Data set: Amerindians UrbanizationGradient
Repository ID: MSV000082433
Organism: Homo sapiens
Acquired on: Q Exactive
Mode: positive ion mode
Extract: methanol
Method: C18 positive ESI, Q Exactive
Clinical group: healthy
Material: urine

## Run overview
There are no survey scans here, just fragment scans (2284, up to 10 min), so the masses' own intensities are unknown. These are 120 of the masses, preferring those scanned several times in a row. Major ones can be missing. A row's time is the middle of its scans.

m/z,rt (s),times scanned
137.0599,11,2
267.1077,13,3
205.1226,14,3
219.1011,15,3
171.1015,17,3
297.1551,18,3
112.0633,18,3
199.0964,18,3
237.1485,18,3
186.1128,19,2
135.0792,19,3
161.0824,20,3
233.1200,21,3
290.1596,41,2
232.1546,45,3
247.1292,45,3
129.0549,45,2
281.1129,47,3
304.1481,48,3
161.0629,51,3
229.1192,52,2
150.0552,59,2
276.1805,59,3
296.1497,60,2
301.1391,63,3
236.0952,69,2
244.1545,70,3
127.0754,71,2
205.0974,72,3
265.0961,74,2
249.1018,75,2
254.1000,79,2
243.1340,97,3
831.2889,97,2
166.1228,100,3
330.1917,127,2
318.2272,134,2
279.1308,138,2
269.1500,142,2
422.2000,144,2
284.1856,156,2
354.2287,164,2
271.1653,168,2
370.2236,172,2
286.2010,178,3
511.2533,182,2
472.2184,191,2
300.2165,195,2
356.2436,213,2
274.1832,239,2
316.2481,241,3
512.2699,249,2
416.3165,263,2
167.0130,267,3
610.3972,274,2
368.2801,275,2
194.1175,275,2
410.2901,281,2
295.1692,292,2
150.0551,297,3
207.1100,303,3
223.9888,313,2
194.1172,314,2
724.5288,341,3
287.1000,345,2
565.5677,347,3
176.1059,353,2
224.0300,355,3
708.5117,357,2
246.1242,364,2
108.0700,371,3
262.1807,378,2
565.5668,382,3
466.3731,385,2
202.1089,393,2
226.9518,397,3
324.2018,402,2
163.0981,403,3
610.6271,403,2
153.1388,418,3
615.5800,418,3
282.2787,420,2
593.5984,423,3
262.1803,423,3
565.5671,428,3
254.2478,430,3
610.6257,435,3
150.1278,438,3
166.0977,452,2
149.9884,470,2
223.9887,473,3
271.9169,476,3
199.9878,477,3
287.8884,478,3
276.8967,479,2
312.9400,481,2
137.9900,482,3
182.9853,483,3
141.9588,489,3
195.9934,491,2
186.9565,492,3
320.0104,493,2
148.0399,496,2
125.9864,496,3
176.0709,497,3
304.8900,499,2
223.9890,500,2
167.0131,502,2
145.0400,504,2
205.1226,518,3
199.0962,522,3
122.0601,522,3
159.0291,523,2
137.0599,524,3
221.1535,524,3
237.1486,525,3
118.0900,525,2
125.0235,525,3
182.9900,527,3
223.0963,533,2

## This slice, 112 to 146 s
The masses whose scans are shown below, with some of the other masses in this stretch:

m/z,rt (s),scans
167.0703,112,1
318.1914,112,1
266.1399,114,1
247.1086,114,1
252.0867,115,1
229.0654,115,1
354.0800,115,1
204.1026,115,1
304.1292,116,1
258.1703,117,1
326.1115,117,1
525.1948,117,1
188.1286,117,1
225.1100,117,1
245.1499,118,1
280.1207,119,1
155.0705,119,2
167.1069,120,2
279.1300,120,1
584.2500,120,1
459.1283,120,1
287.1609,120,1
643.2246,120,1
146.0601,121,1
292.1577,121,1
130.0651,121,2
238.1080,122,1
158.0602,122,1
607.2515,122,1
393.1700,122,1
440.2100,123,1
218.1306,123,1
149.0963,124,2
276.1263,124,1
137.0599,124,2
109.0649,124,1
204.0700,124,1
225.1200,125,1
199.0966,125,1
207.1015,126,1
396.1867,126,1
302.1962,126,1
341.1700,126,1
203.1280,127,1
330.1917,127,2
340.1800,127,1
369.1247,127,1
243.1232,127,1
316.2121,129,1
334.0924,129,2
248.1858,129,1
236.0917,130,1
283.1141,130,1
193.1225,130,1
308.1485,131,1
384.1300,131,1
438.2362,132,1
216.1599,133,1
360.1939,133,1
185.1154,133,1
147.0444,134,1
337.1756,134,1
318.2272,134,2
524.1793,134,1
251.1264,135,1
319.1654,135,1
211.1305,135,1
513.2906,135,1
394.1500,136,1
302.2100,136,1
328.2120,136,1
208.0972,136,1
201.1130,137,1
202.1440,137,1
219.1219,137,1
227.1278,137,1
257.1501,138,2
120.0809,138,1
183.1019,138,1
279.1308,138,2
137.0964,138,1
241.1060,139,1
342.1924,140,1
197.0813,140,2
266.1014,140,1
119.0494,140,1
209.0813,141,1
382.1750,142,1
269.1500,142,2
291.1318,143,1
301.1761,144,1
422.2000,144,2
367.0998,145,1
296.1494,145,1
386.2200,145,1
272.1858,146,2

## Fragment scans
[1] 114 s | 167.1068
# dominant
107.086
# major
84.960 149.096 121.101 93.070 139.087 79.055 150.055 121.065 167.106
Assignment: Precursor loses H2O to 149.096, CH2O2 to 121.101, C2H6O to 121.065, C2H4O2 to 107.086. By mass alone: 149.096 C10H13O+, 139.087 C7H11N2O+, 121.101 C9H13+, 121.065 C8H9O+, 107.086 C8H11+, 93.070 C7H9+, 79.055 C6H7+.

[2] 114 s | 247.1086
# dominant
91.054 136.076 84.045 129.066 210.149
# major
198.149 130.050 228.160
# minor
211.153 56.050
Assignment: The ion is C13H15N2O3+. This scan alone may not settle the call.
Peak formulas, by exact mass:
- 56.050 C3H6N+
- 84.045 C4H6NO+
- 91.054 C7H7+
- 129.066 C5H9N2O2+
- 130.050 C5H8NO3+
- 136.076 C8H10NO+

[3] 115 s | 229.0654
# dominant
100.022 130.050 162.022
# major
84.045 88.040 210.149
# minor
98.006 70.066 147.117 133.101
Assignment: Likely formula C9H12N2O3S ([M+H]+, ion C9H13N2O3S+). Likely class: Carboxylic acids and derivatives.
Peak formulas, by exact mass:
- 70.066 C4H8N+
- 84.045 C4H6NO+
- 88.040 C3H6NO2+
- 98.006 C4H4NS+
- 100.022 C4H6NS+
- 130.050 C5H8NO3+ (loss of C4H5NS)
- 162.022 C5H8NO3S+ (loss of C4H5N)
Structure candidates for C9H12N2O3S [M+H]+, most likely first:
- CC(=O)NC(CSc1ccc[nH]1)C(=O)O (in silico) 19%
- something else 81%

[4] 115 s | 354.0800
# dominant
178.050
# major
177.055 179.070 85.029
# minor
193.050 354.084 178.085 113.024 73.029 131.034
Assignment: Likely formula C15H15NO9 ([M+H]+, ion C15H16NO9+).
Peak formulas, by exact mass:
- 73.029 C3H5O2+
- 85.029 C4H5O2+
- 113.024 C5H5O3+
- 131.034 C5H7O4+
- 177.055 C10H9O3+
- 178.050 C9H8NO3+
- 179.070 C10H11O3+
- 193.050 C10H9O4+
- 354.084 precursor

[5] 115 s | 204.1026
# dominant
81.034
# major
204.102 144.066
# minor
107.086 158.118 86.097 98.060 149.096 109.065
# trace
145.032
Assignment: Ion formula probably C12H14NO2+.
Peak formulas, by exact mass:
- 81.034 C5H5O+
- 98.060 C5H8NO+
- 107.086 C8H11+ (loss of C4H3NO2)
- 109.065 C7H9O+ (loss of C5H5NO)
- 149.096 C10H13O+ (loss of C2HNO)
- 204.102 precursor

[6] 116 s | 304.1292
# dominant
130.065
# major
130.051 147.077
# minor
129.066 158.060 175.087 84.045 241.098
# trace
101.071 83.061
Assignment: The ion is C15H18N3O4+.
Peak formulas, by exact mass:
- 84.045 C4H6NO+
- 129.066 C5H9N2O2+
- 130.051 C5H8NO3+
- 130.065 C9H8N+
- 147.077 C5H11N2O3+
- 158.060 C10H8NO+
- 175.087 C10H11N2O+
- 241.098 C14H13N2O2+ (loss of CH5NO2)

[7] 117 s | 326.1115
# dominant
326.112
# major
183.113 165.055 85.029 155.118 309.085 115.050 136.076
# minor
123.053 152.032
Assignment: Ion formula probably C15H17N3NaO4+. This scan alone may not settle the call.
Peak formulas, by exact mass:
- 85.029 C4H5O2+
- 115.050 C4H7N2O2+
- 123.053 C4H8N2NaO+
- 136.076 C8H10NO+
- 152.032 C5H7NNaO3+
- 165.055 C9H9O3+
- 183.113 C9H15N2O2+
- 309.085 C15H14N2NaO4+ (loss of NH3)
- 326.112 precursor
Structure candidates for C15H17N3O4 [M+Na]+, most likely first:
- indol-3-ylacetylglutamine, NC(=O)CCC(NC(=O)Cc1c[nH]c2ccccc12)C(=O)O 26%
- something else 74%

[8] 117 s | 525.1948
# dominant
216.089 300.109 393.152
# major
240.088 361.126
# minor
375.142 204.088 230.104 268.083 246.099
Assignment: [M+H]+ of C21H28N6O10; best candidate, uncertain: COC(=O)NC(C(=O)OC)C(O)Cc1c(C)nc2n(C)c3c(ncn3C3OC(CO)C(O)C3O)c(=O)n12.
Peak formulas, by exact mass:
- 204.088 C9H10N5O+
- 216.089 C10H10N5O+
- 230.104 C11H12N5O+
- 240.088 C12H10N5O+
- 246.099 C11H12N5O2+
- 393.152 C16H21N6O6+
Structure candidates for C21H28N6O10 [M+H]+, most likely first:
- COC(=O)NC(C(=O)OC)C(O)Cc1c(C)nc2n(C)c3c(ncn3C3OC(CO)C(O)C3O)c(=O)n12 59%
- something else 41%

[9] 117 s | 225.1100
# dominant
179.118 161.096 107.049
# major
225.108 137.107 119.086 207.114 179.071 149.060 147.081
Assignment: The ion is C10H18NaO4+. This ion alone may not settle the call.

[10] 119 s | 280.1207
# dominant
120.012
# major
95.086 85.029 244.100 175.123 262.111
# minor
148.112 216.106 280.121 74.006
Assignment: Likely formula C11H21NO5S ([M+H]+, ion C11H22NO5S+).
Peak formulas, by exact mass:
- 74.006 C2H4NS+
- 85.029 C4H5O2+
- 95.086 C7H11+
- 120.012 C3H6NO2S+
- 148.112 C10H14N+
- 216.106 C10H18NO2S+ (loss of CH2O2 + H2O)
- 244.100 C11H18NO3S+ (loss of 2 H2O)
- 262.111 C11H20NO4S+ (loss of H2O)
- 280.121 precursor
Structure candidates for C11H21NO5S [M+H]+, most likely first:
- CCCCCC(O)C(SCC(N)C(=O)O)C(=O)O (in silico) 15%
- something else 85%

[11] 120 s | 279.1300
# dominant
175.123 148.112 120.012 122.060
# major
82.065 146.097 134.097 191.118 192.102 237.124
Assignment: Best formula C18H15FN2 as [M+H]+; not identified further.
Peak formulas, by exact mass:
- 82.065 C5H8N+
- 134.097 C9H12N+
- 146.097 C10H12N+

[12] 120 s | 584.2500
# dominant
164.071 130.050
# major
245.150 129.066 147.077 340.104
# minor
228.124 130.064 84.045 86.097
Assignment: By mass alone: 147.077 C5H11N2O3+, 130.050 C5H8NO3+, 129.066 C5H9N2O2+, 86.097 C5H12N+, 84.045 C4H6NO+.

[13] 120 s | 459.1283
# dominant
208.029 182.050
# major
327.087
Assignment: Likely CSc1nc(NC(=O)NC(C(=O)O)C(C)O)c2ncn(C3OC(CO)C(O)C3O)c2n1 (C16H22N6O8S, [M+H]+). Likely class: Purine nucleosides.
Peak formulas, by exact mass:
- 182.050 C6H8N5S+
- 208.029 C7H6N5OS+
- 327.087 C11H15N6O4S+ (piece *n1cnc2c(NC(=O)NC(C(=O)O)C(C)O)nc(SC)nc21)
Structure candidates for C16H22N6O8S [M+H]+, most likely first:
- CSc1nc(NC(=O)NC(C(=O)O)C(C)O)c2ncn(C3OC(CO)C(O)C3O)c2n1 74%
- something else 26%

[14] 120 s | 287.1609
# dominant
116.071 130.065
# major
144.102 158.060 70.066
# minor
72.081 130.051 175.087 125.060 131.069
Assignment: Likely formula C13H22N2O5 ([M+H]+, ion C13H23N2O5+).
Peak formulas, by exact mass:
- 70.066 C4H8N+
- 72.081 C4H10N+
- 116.071 C5H10NO2+
- 125.060 C7H9O2+
- 130.051 C5H8NO3+
- 130.065 C9H8N+
- 144.102 C7H14NO2+
- 158.060 C10H8NO+
- 175.087 C10H11N2O+
Structure candidates for C13H22N2O5 [M+H]+, most likely first:
- CC(O)C(=O)NC(C(=O)N1CCCC1C(=O)O)C(C)C (in silico) 13%
- something else 87%

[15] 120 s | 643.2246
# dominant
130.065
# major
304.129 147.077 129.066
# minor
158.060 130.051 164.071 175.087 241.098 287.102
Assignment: By mass alone: 147.077 C5H11N2O3+, 130.065 C9H8N+, 129.066 C5H9N2O2+.

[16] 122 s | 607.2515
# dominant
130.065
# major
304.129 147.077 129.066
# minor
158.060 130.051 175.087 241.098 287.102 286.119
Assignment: The ion is C30H35N6O8+.
Peak formulas, by exact mass:
- 129.066 C5H9N2O2+
- 130.051 C5H8NO3+
- 130.065 C9H8N+
- 147.077 C5H11N2O3+
- 158.060 C10H8NO+
- 175.087 C10H11N2O+
- 241.098 C14H13N2O2+
- 286.119 C15H16N3O3+
- 287.102 C15H15N2O4+
- 304.129 C15H18N3O4+

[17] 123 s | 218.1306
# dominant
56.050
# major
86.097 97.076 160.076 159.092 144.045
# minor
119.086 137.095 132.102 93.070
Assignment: By mass alone: 159.092 C10H11N2+, 119.086 C9H11+, 97.076 C5H9N2+, 93.070 C7H9+, 86.097 C5H12N+, 56.050 C3H6N+.

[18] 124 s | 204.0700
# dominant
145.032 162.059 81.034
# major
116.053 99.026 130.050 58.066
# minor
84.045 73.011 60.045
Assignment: Likely formula C8H13NO3S ([M+H]+, ion C8H14NO3S+).
Peak formulas, by exact mass:
- 58.066 C3H8N+
- 60.045 C2H6NO+
- 73.011 C3H5S+
- 81.034 C5H5O+
- 84.045 C4H6NO+
- 99.026 C5H7S+
- 116.053 C5H10NS+ (loss of C3H4O3)
- 130.050 C5H8NO3+ (loss of C3H6S)
- 145.032 C6H9O2S+ (loss of C2H5NO)
- 162.059 C6H12NO2S+ (loss of C2H2O)
Structure candidates for C8H13NO3S [M+H]+, most likely first:
- 3-acetyl-2-ethyl-1,3-thiazolidine-4-carboxylic acid, CCC1SCC(C(=O)O)N1C(C)=O 22%
- N-acetyl-S-allylcysteine, C=CCSCC(NC(C)=O)C(=O)O 12%
- something else 66%

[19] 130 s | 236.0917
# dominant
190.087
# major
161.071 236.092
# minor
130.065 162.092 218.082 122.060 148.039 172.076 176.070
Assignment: Likely formula C12H13NO4 ([M+H]+, ion C12H14NO4+).
Peak formulas, by exact mass:
- 122.060 C7H8NO+
- 130.065 C9H8N+
- 148.039 C8H6NO2+ (loss of C4H8O2)
- 162.092 C10H12NO+ (loss of C2H2O3)
- 172.076 C11H10NO+ (loss of CH2O2 + H2O)
- 176.070 C10H10NO2+ (loss of C2H4O2)
- 190.087 C11H12NO2+ (loss of CH2O2)
- 218.082 C12H12NO3+ (loss of H2O)
- 236.092 precursor

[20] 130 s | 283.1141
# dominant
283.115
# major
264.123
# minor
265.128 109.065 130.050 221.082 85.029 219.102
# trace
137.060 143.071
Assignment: Ion formula probably C12H20NaO6+. This ion alone may not settle the call.

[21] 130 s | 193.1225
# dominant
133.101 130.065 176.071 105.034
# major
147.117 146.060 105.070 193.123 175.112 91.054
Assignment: Precursor loses H2O to 175.112, CH2O2 to 147.117, C2H4O2 to 133.101. By mass alone: 147.117 C11H15+, 133.101 C10H13+, 105.070 C8H9+, 91.054 C7H7+.

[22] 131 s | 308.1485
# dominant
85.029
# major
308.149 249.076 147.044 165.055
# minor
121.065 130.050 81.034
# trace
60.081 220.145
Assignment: The ion is C16H22NO5+.
Peak formulas, by exact mass:
- 81.034 C5H5O+
- 85.029 C4H5O2+
- 121.065 C8H9O+
- 130.050 C5H8NO3+
- 147.044 C9H7O2+
- 165.055 C9H9O3+
- 249.076 C13H13O5+ (loss of C3H9N)
- 308.149 precursor

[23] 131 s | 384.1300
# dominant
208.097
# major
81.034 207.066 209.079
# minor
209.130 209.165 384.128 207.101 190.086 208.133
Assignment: Ion formula probably C17H22NO9+.
Peak formulas, by exact mass:
- 81.034 C5H5O+
- 190.086 C11H12NO2+
- 207.066 C11H11O4+
- 207.101 C12H15O3+
- 208.097 C11H14NO3+
- 208.133 C12H18NO2+
- 384.128 precursor

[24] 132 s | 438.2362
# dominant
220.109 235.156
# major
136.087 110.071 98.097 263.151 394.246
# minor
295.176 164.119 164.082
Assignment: Precursor loses CO2 to 394.246, C8H13NO5 to 235.156. By mass alone: 136.087 C7H10N3+, 110.071 C5H8N3+, 98.097 C6H12N+.

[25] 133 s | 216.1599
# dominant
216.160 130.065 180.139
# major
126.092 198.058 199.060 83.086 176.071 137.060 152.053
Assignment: Ion formula probably C11H22NO3+. This scan alone may not settle the call.

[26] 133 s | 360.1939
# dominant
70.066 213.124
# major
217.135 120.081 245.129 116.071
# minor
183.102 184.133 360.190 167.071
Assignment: Likely Phe-Pro-Pro, NC(Cc1ccccc1)C(=O)N1CCCC1C(=O)N1CCCC1C(=O)O or a close isomer (C19H25N3O4, [M+H]+).
Peak formulas, by exact mass:
- 70.066 C4H8N+
- 116.071 C5H10NO2+
- 120.081 C8H10N+
- 167.071 C9H11O3+
- 183.102 C10H15O3+
- 184.133 C10H18NO2+
- 213.124 C10H17N2O3+
- 217.135 C13H17N2O+
- 245.129 C14H17N2O2+
- 360.190 precursor

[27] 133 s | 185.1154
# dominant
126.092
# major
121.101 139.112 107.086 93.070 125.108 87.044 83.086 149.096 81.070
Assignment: The ion is C10H17O3+.
Peak formulas, by exact mass:
- 81.070 C6H9+
- 83.086 C6H11+
- 87.044 C4H7O2+ (loss of C6H10O)
- 93.070 C7H9+ (loss of C3H8O3)
- 107.086 C8H11+ (loss of C2H6O3)
- 121.101 C9H13+ (loss of CH2O2 + H2O)
- 139.112 C9H15O+ (loss of CH2O2)
- 149.096 C10H13O+ (loss of 2 H2O)

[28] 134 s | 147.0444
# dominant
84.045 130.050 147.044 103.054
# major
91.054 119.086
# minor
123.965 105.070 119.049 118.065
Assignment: The ion is C9H7O2+. Some main peaks are unassigned, so the spectrum may be mixed.

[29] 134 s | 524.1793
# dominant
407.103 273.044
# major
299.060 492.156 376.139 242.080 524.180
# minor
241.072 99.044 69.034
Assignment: By mass alone: 99.044 C5H7O2+, 69.034 C4H5O+.

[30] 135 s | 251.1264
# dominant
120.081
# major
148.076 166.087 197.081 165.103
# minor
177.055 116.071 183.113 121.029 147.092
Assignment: By mass alone: 147.092 C9H11N2+, 120.081 C8H10N+, 116.071 C5H10NO2+.

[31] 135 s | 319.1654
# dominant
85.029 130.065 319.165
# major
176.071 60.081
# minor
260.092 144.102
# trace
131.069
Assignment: [M+H]+ of C17H22N2O4; best candidate, uncertain: C[N+](C)(C)CC(CC(=O)[O-])OC(=O)Cc1c[nH]c2ccccc12.
Peak formulas, by exact mass:
- 60.081 C3H10N+
- 85.029 C4H5O2+
- 130.065 C9H8N+
- 144.102 C7H14NO2+
- 176.071 C10H10NO2+
- 260.092 C14H14NO4+ (loss of C3H9N)
- 319.165 precursor
Structure candidates for C17H22N2O4 [M+H]+, most likely first:
- C[N+](C)(C)CC(CC(=O)[O-])OC(=O)Cc1c[nH]c2ccccc12 63%
- something else 37%

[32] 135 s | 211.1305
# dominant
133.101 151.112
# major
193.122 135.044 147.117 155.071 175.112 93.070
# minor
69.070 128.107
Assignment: By mass alone: 69.070 C5H9+.

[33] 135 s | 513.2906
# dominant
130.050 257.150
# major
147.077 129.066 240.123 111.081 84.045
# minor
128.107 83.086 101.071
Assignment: Ion formula probably C24H41N4O8+.
Peak formulas, by exact mass:
- 83.086 C6H11+
- 84.045 C4H6NO+
- 101.071 C4H9N2O+
- 111.081 C7H11O+
- 128.107 C7H14NO+
- 129.066 C5H9N2O2+
- 130.050 C5H8NO3+
- 147.077 C5H11N2O3+
- 240.123 C12H18NO4+
- 257.150 C12H21N2O4+

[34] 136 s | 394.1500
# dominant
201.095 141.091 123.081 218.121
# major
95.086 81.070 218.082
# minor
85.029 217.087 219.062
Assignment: By mass alone: 141.091 C8H13O2+, 123.081 C8H11O+, 95.086 C7H11+, 85.029 C4H5O2+, 81.070 C6H9+.

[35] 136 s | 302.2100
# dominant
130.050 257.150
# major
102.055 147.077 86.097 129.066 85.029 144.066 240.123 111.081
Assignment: By mass alone: 111.081 C7H11O+, 102.055 C4H8NO2+, 86.097 C5H12N+, 85.029 C4H5O2+.

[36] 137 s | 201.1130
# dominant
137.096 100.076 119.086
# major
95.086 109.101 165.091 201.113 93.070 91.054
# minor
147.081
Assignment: Likely formula C10H16O4 ([M+H]+, ion C10H17O4+).
Peak formulas, by exact mass:
- 91.054 C7H7+
- 93.070 C7H9+
- 95.086 C7H11+
- 109.101 C8H13+ (loss of C2H4O4)
- 119.086 C9H11+
- 137.096 C9H13O+ (loss of CH2O2 + H2O)
- 147.081 C10H11O+ (loss of 3 H2O)
- 165.091 C10H13O2+ (loss of 2 H2O)
- 201.113 precursor

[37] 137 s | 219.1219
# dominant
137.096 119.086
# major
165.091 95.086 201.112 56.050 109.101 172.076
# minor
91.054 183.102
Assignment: Tentatively 4-hydroxydecanedioic acid, O=C(O)CCCCCC(O)CCC(=O)O or a related isomer (C10H18O5, [M+H]+).
Peak formulas, by exact mass:
- 91.054 C7H7+
- 95.086 C7H11+
- 109.101 C8H13+
- 119.086 C9H11+
- 137.096 C9H13O+
- 165.091 C10H13O2+ (loss of 3 H2O)
- 183.102 C10H15O3+ (loss of 2 H2O)
- 201.112 C10H17O4+ (loss of H2O)

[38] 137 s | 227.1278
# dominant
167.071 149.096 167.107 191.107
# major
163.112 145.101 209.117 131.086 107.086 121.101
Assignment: Precursor loses H2O to 209.117, 2 H2O to 191.107, C2H4O2 to 167.107, CH2O2 + H2O to 163.112. By mass alone: 163.112 C11H15O+, 149.096 C10H13O+, 121.101 C9H13+, 107.086 C8H11+.

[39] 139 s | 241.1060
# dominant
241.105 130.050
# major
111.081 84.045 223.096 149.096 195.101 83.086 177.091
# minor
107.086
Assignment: Ion formula probably C10H18NaO5+. This ion alone may not settle the call.

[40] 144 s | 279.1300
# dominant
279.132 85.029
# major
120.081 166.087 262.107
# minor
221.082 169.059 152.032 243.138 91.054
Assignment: Candidate ion formulas, none certain: C9H19N4O6+ 0.89. The first would be C9H18N4O6 as [M+H]+. Assuming C9H19N4O6+: peaks explained: 120.081 C8H10N+, 91.054 C7H7+, 85.029 C4H5O2+.

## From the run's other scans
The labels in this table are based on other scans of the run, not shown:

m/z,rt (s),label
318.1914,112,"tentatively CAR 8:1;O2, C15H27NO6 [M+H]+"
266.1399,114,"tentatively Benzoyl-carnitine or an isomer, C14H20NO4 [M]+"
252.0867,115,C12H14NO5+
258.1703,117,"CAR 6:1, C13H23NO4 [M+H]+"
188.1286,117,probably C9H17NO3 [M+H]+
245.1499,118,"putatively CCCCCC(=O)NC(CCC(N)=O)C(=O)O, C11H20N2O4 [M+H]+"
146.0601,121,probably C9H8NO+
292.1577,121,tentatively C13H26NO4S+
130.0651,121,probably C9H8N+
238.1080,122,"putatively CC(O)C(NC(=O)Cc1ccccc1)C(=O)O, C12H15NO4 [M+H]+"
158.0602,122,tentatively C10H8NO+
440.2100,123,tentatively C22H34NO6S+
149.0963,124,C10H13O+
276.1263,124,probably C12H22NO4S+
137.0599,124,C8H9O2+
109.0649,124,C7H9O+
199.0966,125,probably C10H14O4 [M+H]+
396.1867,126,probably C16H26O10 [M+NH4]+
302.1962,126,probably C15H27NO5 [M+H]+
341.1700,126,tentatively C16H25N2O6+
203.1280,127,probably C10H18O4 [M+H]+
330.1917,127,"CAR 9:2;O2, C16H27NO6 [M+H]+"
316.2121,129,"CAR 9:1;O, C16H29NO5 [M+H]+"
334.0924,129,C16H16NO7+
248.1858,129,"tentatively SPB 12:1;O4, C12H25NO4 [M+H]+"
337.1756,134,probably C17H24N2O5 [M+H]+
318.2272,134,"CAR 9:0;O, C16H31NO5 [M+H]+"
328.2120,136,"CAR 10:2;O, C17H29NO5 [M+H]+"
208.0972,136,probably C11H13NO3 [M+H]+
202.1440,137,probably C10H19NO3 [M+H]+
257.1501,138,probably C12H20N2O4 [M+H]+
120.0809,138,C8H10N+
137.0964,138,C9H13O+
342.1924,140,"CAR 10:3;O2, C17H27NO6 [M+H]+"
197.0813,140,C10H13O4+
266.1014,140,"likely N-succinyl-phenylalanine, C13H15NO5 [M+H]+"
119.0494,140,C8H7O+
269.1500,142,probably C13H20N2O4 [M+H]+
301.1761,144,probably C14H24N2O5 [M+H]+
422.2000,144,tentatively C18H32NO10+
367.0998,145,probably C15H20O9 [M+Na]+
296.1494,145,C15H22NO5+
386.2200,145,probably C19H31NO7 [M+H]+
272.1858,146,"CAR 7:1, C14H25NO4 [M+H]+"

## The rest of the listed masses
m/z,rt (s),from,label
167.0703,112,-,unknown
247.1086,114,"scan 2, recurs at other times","probably C13H15N2O3+ (perhaps background, or a peak's tail)"
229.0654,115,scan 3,probably C9H12N2O3S [M+H]+
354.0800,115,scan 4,probably C15H15NO9 [M+H]+
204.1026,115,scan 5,tentatively C12H14NO2+
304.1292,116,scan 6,C15H18N3O4+
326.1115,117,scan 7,tentatively C15H17N3NaO4+
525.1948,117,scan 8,"tentatively COC(=O)NC(C(=O)OC)C(O)Cc1c(C)nc2n(C)c3c(ncn3C3OC(CO)C(O)C3O)c(=O)n12, C21H28N6O10 [M+H]+"
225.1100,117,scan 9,probably C10H18NaO4+
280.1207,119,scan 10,probably C11H21NO5S [M+H]+
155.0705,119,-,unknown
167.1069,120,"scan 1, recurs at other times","unknown (perhaps background, or a peak's tail)"
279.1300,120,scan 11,probably C18H15FN2 [M+H]+
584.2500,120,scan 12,unknown
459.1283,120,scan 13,"likely CSc1nc(NC(=O)NC(C(=O)O)C(C)O)c2ncn(C3OC(CO)C(O)C3O)c2n1, C16H22N6O8S [M+H]+"
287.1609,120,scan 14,probably C13H22N2O5 [M+H]+
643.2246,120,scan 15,unknown
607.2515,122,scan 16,C30H35N6O8+
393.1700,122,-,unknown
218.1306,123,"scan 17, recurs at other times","unknown (perhaps background, or a peak's tail)"
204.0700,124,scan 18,probably C8H13NO3S [M+H]+
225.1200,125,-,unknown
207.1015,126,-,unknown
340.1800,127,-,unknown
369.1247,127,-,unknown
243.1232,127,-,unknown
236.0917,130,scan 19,probably C12H13NO4 [M+H]+
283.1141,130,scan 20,tentatively C12H20NaO6+
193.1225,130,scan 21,unknown
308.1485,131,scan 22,C16H22NO5+
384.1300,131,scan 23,tentatively C17H22NO9+
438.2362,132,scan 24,unknown
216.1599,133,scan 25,tentatively C11H22NO3+
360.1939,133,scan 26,"likely Phe-Pro-Pro or an isomer, C19H25N3O4 [M+H]+"
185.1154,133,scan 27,C10H17O3+
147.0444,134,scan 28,probably C9H7O2+ (the spectrum may be mixed)
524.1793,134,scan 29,unknown
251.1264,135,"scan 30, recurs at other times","unknown (perhaps background, or a peak's tail)"
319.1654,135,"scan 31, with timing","tentatively C[N+](C)(C)CC(CC(=O)[O-])OC(=O)Cc1c[nH]c2ccccc12, C17H22N2O4 [M+H]+, though it may just be [M+H-H2O]+ of the molecule that gives 337.1756 (C17H24N2O5)"
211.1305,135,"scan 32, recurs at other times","unknown (perhaps background, or a peak's tail)"
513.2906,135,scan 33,tentatively C24H41N4O8+
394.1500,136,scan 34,unknown
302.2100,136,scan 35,unknown
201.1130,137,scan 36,probably C10H16O4 [M+H]+
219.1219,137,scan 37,"tentatively 4-hydroxydecanedioic acid or an isomer, C10H18O5 [M+H]+"
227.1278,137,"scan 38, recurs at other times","unknown (perhaps background, or a peak's tail)"
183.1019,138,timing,probably [M+H-H2O]+ of the molecule that gives 201.1130 (C10H16O4)
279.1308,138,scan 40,unknown
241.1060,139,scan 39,tentatively C10H18NaO5+
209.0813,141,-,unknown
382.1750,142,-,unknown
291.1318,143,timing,probably [M+Na]+ of the molecule that gives 269.1500 (C13H20N2O4)

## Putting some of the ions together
- At 137 s, 2 masses probably come from one molecule, C10H16O4: 201.1130 [M+H]+ and 183.1019 [M+H-H2O]+.
- At 142 s, 2 masses probably come from one molecule, C13H20N2O4: 269.1500 [M+H]+ and 291.1318 [M+Na]+.